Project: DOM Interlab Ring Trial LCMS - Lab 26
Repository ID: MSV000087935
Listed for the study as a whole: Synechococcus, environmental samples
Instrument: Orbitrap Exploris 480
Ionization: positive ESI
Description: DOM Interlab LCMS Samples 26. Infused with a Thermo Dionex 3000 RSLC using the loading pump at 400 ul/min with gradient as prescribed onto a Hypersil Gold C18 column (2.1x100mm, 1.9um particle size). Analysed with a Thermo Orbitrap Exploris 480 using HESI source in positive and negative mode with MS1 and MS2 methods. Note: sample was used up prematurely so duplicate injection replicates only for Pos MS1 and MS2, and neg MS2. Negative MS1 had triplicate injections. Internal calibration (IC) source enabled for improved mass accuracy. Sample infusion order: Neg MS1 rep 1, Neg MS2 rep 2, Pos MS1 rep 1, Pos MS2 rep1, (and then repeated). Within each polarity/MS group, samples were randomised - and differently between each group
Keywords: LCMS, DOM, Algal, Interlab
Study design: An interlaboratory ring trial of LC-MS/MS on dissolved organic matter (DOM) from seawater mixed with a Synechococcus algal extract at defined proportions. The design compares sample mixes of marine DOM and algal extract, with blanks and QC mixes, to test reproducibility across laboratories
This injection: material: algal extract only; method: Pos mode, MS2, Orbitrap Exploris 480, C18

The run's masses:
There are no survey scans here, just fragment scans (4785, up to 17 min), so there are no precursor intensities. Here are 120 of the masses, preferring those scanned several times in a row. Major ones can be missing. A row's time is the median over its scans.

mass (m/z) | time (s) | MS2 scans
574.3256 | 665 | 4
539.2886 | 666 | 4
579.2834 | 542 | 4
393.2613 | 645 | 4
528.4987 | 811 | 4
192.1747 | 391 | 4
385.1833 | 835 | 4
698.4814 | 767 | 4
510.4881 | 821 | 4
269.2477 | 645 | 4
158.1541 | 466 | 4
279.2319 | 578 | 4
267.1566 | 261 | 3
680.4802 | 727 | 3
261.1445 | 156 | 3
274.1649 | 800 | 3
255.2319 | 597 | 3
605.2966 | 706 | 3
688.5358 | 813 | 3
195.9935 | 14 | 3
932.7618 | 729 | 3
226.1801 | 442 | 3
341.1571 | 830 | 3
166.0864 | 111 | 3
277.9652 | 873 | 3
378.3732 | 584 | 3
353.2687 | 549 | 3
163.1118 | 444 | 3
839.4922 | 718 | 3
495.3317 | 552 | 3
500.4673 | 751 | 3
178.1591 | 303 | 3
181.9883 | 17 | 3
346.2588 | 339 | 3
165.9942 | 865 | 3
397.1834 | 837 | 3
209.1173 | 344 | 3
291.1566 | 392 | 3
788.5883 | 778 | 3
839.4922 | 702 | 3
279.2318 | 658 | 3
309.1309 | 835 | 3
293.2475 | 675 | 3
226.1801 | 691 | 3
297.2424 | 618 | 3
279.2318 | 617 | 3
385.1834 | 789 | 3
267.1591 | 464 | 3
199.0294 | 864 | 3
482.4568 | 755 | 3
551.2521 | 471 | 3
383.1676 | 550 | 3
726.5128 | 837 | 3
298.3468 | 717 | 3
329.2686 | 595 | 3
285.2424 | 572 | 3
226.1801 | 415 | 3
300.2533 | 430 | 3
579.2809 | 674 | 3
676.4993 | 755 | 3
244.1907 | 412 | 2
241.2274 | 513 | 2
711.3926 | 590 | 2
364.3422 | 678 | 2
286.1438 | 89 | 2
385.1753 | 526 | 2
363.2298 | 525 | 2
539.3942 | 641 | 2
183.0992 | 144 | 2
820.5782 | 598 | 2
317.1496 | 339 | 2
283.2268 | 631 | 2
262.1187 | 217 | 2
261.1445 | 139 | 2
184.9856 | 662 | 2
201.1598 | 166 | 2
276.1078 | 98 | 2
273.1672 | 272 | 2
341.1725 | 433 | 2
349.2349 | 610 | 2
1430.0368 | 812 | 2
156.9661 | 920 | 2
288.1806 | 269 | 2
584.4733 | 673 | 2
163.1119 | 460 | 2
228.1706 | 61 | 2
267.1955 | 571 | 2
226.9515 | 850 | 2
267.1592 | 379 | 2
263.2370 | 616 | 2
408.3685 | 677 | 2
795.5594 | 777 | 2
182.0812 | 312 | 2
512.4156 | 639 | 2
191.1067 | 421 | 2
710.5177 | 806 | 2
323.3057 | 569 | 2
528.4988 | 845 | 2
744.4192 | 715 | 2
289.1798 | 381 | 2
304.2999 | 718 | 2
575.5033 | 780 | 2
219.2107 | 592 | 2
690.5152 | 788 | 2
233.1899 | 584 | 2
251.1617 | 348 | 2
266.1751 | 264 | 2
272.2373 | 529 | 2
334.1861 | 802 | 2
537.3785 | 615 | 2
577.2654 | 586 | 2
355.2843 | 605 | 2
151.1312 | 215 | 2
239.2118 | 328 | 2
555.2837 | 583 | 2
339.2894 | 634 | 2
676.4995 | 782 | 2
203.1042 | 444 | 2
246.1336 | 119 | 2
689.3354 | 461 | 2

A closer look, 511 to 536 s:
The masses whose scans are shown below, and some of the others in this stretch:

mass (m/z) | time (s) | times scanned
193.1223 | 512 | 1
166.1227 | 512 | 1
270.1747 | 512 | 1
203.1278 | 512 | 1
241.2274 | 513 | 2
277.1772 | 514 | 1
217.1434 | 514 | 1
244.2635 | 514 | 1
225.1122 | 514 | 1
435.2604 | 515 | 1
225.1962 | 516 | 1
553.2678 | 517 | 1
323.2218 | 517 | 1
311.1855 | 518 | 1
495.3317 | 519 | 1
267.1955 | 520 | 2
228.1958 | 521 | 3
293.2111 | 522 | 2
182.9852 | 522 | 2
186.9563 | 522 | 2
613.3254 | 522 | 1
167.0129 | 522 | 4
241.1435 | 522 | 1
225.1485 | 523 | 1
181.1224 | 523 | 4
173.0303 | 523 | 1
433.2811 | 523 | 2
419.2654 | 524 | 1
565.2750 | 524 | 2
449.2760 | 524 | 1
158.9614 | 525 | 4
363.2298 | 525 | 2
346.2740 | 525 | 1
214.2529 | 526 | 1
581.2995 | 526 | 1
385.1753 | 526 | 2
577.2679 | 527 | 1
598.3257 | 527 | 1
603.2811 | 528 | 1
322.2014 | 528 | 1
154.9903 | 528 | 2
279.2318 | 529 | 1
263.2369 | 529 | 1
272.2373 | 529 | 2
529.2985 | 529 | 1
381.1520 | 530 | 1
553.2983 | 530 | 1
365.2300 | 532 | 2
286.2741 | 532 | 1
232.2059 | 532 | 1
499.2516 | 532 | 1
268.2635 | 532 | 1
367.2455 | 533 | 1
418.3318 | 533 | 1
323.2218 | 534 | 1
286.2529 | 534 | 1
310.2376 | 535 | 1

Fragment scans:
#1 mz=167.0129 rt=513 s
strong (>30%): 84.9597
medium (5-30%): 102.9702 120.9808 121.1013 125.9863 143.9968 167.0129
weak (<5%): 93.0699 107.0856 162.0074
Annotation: Likely inorganic or metal-containing ion. Estimated probability 0.80.

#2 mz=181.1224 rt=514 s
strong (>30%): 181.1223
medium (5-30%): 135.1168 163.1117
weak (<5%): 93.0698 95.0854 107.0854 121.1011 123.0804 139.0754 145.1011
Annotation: [M+H]+, C11H16O2, CC1(C)CCCC2(C)OC(=O)C=C12, Dihydroactinidiolide [level 2]. Compound class: Benzofurans.
Annotated peaks:
  93.0698 C7H9+ (loss of C4H8O2)
  95.0854 C7H11+ (loss of C4H6O2)
  107.0854 C8H11+ (loss of C3H6O2)
  121.1011 C9H13+ (loss of C2H4O2)
  123.0804 C8H11O+ (loss of C3H6O)
  135.1168 C10H15+ (loss of CH2O2)
  139.0754 C8H11O2+ (loss of C3H6)
  145.1011 C11H13+ (loss of 2 H2O)
  163.1117 C11H15O+ (loss of H2O)
  181.1223 C11H17O2+ (precursor)

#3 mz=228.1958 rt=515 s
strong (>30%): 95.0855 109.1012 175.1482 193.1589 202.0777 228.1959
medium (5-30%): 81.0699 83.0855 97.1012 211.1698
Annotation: Composition C13H26NO2+; not identified further. Estimated probability 1.00.
Annotated peaks:
  81.0699 C6H9+ (loss of C7H17NO2)
  83.0855 C6H11+ (loss of C7H15NO2)
  95.0855 C7H11+ (loss of C6H15NO2)
  97.1012 C7H13+ (loss of C6H13NO2)
  109.1012 C8H13+ (loss of C5H13NO2)
  175.1482 C13H19+ (loss of 2 H2O + NH3)
  193.1589 C13H21O+ (loss of H2O + NH3)
  211.1698 C13H23O2+ (loss of NH3)
  228.1959 C13H26NO2+ (precursor)

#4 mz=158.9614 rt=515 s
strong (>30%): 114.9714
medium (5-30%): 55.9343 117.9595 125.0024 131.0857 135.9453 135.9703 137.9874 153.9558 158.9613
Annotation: Likely salt cluster ion. Estimated probability 0.80.

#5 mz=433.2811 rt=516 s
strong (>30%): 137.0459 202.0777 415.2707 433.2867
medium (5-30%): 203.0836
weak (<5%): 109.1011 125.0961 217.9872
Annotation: Ranked ion formulas (unconfirmed): C23H37N4O4+ 0.87. Top candidate: [M+H]+ of C23H36N4O4. Under C23H37N4O4+: assigned ions: 415.2707 C23H35N4O3+, 137.0459 C5H5N4O+. Mass differences fit H2O to 415.2707.

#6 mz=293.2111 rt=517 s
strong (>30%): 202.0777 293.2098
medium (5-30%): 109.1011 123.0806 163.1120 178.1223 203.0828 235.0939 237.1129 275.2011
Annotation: Composition C18H29O3+; not identified further.

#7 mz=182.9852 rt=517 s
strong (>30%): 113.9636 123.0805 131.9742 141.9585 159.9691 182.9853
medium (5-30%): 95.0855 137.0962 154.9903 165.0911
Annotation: Likely inorganic or metal-containing ion. A better scan would help confirm this. Estimated probability 0.78.

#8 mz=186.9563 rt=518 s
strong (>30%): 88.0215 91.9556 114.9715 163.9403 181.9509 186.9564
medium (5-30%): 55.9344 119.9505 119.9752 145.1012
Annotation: Likely inorganic or metal-containing ion. Estimated probability 0.80.

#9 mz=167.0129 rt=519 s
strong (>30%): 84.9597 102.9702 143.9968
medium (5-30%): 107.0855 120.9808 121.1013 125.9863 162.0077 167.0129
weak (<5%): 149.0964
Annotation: Likely inorganic or metal-containing ion. Estimated probability 0.80.

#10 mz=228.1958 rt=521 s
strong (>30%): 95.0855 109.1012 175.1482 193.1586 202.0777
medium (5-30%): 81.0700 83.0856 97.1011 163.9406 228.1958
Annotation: Composition C13H26NO2+; not identified further. Estimated probability 1.00.
Annotated peaks:
  81.0700 C6H9+ (loss of C7H17NO2)
  83.0856 C6H11+ (loss of C7H15NO2)
  95.0855 C7H11+ (loss of C6H15NO2)
  97.1011 C7H13+ (loss of C6H13NO2)
  109.1012 C8H13+ (loss of C5H13NO2)
  175.1482 C13H19+ (loss of 2 H2O + NH3)
  193.1586 C13H21O+ (loss of H2O + NH3)
  228.1958 C13H26NO2+ (precursor)

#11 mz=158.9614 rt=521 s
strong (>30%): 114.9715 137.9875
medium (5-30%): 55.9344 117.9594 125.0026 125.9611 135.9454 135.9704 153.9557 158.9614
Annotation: Likely salt cluster ion. Estimated probability 0.80.

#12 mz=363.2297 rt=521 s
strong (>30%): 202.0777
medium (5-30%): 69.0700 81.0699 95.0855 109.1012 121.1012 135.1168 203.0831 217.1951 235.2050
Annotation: Low-mass fragments fit 135.1168 C10H15+, 121.1012 C9H13+, 109.1012 C8H13+, 95.0855 C7H11+, 81.0699 C6H9+, 69.0700 C5H9+.

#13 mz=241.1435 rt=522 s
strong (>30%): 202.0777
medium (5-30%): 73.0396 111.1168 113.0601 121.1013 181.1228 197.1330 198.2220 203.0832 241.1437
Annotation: Ion formula probably C13H21O4+. Much of the strong signal is not assigned to this ion.

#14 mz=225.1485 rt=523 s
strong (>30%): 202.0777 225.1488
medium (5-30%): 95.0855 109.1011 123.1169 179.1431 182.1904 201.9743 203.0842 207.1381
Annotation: Ion C13H21O3+, likely [M+H]+ of C13H20O3; structure open.

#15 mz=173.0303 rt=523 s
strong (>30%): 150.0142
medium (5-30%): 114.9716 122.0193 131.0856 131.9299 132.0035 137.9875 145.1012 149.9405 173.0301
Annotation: Unknown.

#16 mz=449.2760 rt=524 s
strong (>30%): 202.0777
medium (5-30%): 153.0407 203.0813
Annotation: Ranked ion formulas (unconfirmed): C23H37N4O5+ 0.32.

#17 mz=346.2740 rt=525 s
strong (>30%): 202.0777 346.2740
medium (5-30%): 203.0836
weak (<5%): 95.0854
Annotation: Ion formula probably C22H36NO2+. Much of the strong signal is not assigned to this ion.

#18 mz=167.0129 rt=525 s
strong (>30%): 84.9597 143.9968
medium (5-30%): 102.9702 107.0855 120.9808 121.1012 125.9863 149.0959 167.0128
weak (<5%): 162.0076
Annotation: Likely inorganic or metal-containing ion. Estimated probability 0.80.

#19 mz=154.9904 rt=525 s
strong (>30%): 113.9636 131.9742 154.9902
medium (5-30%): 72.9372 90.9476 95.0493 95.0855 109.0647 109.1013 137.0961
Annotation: Probably not a sample metabolite as such: iron adduct ion, FeC4H7N2O+. Estimated probability 0.92.

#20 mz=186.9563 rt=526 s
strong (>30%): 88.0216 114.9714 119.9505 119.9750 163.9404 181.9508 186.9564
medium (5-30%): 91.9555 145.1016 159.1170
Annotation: Likely inorganic or metal-containing ion. Estimated probability 0.80.

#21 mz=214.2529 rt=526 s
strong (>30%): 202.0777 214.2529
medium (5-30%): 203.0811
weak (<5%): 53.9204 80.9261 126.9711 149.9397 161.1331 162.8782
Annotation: Ion formula probably C14H32N+. Much of the strong signal is not assigned to this ion.

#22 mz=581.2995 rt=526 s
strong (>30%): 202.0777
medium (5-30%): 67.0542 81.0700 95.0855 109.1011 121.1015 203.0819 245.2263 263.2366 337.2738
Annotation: Ion formula probably C27H49O11S+. Estimated probability 0.58.
Annotated peaks:
  67.0542 C5H7+
  81.0700 C6H9+
  95.0855 C7H11+
  109.1011 C8H13+
  121.1015 C9H13+
  245.2263 C18H29+
  263.2366 C18H31O+
  337.2738 C21H37O3+

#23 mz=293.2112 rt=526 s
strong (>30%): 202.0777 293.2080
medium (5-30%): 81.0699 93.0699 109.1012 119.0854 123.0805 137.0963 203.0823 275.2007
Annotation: Composition C18H29O3+; not identified further.

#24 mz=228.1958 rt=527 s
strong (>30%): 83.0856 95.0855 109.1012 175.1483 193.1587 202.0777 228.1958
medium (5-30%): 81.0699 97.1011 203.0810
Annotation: Composition C13H26NO2+; not identified further. Estimated probability 1.00.
Annotated peaks:
  81.0699 C6H9+ (loss of C7H17NO2)
  83.0856 C6H11+ (loss of C7H15NO2)
  95.0855 C7H11+ (loss of C6H15NO2)
  97.1011 C7H13+ (loss of C6H13NO2)
  109.1012 C8H13+ (loss of C5H13NO2)
  175.1483 C13H19+ (loss of 2 H2O + NH3)
  193.1587 C13H21O+ (loss of H2O + NH3)
  228.1958 C13H26NO2+ (precursor)

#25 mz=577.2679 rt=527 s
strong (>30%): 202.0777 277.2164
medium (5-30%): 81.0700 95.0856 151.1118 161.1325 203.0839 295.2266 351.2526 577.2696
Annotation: Ranked ion formulas (unconfirmed): C27H45O11S+ 0.37. Low-mass fragments fit 161.1325 C12H17+, 151.1118 C10H15O+, 95.0856 C7H11+, 81.0700 C6H9+.

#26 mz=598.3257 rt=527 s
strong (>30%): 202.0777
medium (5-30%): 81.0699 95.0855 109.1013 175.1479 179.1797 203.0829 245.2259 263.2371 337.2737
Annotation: A weak lead: SQMG 18:2, C27H48O11S, [M+NH4]+. Another ion of the same compound would help confirm this. Estimated probability 0.61.
Annotated peaks:
  81.0699 C6H9+
  95.0855 C7H11+
  109.1013 C8H13+
  175.1479 C13H19+
  179.1797 C13H23+
  245.2259 C18H29+
  263.2371 C18H31O+
  337.2737 C21H37O3+

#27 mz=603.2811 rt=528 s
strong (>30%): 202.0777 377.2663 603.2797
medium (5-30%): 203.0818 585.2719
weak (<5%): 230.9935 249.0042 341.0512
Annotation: Elutes with scan 26, and the two masses fit one molecule, C27H48O11S, as [M+NH4]+ there and [M+Na]+ here. A weak lead: SQMG 18:2, C27H48O11S, [M+Na]+. Estimated probability 0.65.
Annotated peaks:
  230.9935 C6H8NaO6S+
  341.0512 C9H18NaO10S+
  377.2663 C21H38NaO4+
  585.2719 C27H46NaO10S+ (loss of H2O)
  603.2797 C27H48NaO11S+ (precursor)

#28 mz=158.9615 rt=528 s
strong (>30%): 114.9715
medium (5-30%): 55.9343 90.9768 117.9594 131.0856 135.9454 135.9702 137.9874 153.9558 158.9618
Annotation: Likely salt cluster ion. Estimated probability 0.80.

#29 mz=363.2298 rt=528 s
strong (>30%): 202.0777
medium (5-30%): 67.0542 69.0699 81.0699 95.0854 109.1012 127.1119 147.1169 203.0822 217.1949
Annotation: Low-mass fragments fit 147.1169 C11H15+, 127.1119 C8H15O+, 109.1012 C8H13+, 95.0854 C7H11+, 81.0699 C6H9+, 69.0699 C5H9+, 67.0542 C5H7+.

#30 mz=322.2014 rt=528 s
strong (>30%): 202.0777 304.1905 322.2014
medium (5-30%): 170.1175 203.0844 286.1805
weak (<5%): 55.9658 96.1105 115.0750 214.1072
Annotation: Ion formula probably C18H28NO4+. Another ion of the same compound would help confirm this.

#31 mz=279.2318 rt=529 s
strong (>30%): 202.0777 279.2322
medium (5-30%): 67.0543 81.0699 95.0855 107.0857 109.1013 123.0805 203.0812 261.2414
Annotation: Composition C18H31O2+; not identified further.

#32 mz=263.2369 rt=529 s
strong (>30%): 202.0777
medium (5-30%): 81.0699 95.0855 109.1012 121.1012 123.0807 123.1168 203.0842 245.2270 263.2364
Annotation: Ion C18H31O+, likely [M+H]+ of C18H30O; structure open.

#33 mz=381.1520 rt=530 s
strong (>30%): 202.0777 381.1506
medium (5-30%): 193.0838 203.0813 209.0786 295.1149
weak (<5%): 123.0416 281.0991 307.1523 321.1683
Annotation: No annotation.

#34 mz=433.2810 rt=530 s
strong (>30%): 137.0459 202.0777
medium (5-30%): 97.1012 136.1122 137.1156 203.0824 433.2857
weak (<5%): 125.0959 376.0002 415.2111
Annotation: Ranked ion formulas (unconfirmed): C23H37N4O4+ 0.27. Low-mass fragments fit 137.0459 C5H5N4O+, 136.1122 C9H14N+, 97.1012 C7H13+.

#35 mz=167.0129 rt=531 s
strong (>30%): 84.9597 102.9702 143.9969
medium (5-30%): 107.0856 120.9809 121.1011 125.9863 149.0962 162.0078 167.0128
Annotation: Likely inorganic or metal-containing ion. Estimated probability 0.80.

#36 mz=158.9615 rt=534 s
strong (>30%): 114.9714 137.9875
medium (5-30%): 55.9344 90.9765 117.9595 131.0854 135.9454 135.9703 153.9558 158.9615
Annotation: Likely salt cluster ion. Estimated probability 0.80.

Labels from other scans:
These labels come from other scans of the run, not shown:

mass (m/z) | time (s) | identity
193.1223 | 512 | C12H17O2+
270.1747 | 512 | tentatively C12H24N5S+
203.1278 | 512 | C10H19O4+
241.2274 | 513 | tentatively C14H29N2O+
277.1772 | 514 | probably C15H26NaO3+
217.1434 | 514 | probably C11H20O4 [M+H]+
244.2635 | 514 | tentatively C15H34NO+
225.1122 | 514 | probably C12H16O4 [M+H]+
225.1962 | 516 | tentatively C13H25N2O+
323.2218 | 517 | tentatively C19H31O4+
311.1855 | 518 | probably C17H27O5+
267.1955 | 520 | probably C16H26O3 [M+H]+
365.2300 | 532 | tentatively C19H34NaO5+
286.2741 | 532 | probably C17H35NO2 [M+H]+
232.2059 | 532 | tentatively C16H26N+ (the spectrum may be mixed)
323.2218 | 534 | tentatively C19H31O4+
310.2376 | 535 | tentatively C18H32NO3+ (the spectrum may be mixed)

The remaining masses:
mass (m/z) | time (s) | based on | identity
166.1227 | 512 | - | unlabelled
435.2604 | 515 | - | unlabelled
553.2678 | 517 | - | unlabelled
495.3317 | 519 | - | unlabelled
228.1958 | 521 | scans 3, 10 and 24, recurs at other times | C13H26NO2+ (perhaps background, or a peak's tail)
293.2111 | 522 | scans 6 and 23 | probably C18H29O3+
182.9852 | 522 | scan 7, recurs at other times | probably an inorganic or metal-containing ion (perhaps background, or a peak's tail)
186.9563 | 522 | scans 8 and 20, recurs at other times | probably an inorganic or metal-containing ion (perhaps background, or a peak's tail)
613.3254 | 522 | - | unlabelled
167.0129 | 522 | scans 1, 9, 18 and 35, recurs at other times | probably an inorganic or metal-containing ion (perhaps background, or a peak's tail)
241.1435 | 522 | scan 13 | tentatively C13H21O4+ (the spectrum may be mixed)
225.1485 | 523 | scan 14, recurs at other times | probably C13H20O3 [M+H]+ (perhaps background, or a peak's tail)
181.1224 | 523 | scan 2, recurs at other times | putatively Dihydroactinidiolide, C11H16O2 [M+H]+ (perhaps background, or a peak's tail)
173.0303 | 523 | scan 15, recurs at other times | unlabelled (perhaps background, or a peak's tail)
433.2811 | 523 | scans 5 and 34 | unlabelled
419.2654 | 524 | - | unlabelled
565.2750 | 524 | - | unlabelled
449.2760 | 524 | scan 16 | unlabelled
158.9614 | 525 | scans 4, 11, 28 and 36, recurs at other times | probably a salt cluster ion (perhaps background, or a peak's tail)
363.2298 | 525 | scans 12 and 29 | unlabelled
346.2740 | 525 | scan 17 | tentatively C22H36NO2+ (the spectrum may be mixed)
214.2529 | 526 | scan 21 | tentatively C14H32N+ (the spectrum may be mixed)
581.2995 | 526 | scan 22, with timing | probably [M+H]+ of the molecule that gives 598.3257 (tentatively SQMG 18:2)
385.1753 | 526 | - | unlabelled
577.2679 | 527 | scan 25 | unlabelled
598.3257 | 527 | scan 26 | tentatively SQMG 18:2, C27H48O11S [M+NH4]+
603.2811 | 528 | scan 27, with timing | probably [M+Na]+ of the molecule that gives 598.3257 (tentatively SQMG 18:2)
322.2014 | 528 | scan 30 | tentatively C18H28NO4+
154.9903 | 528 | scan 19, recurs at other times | probably an iron adduct ion (perhaps background, or a peak's tail)
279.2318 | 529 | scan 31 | probably C18H31O2+
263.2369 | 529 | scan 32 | probably C18H30O [M+H]+
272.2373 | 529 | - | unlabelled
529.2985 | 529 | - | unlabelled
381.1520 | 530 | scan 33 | unlabelled
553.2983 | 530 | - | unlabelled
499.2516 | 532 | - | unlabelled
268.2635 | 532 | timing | probably [M+H-H2O]+ of the molecule that gives 286.2741 (C17H35NO2)
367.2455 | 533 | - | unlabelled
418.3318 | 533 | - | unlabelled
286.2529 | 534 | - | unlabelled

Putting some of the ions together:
- At 527 s, 3 masses probably come from one molecule, tentatively SQMG 18:2 (C27H48O11S): 598.3257 [M+NH4]+, 581.2995 [M+H]+ and 603.2811 [M+Na]+.
- At 532 s, 2 masses probably come from one molecule, C17H35NO2: 286.2741 [M+H]+ and 268.2635 [M+H-H2O]+.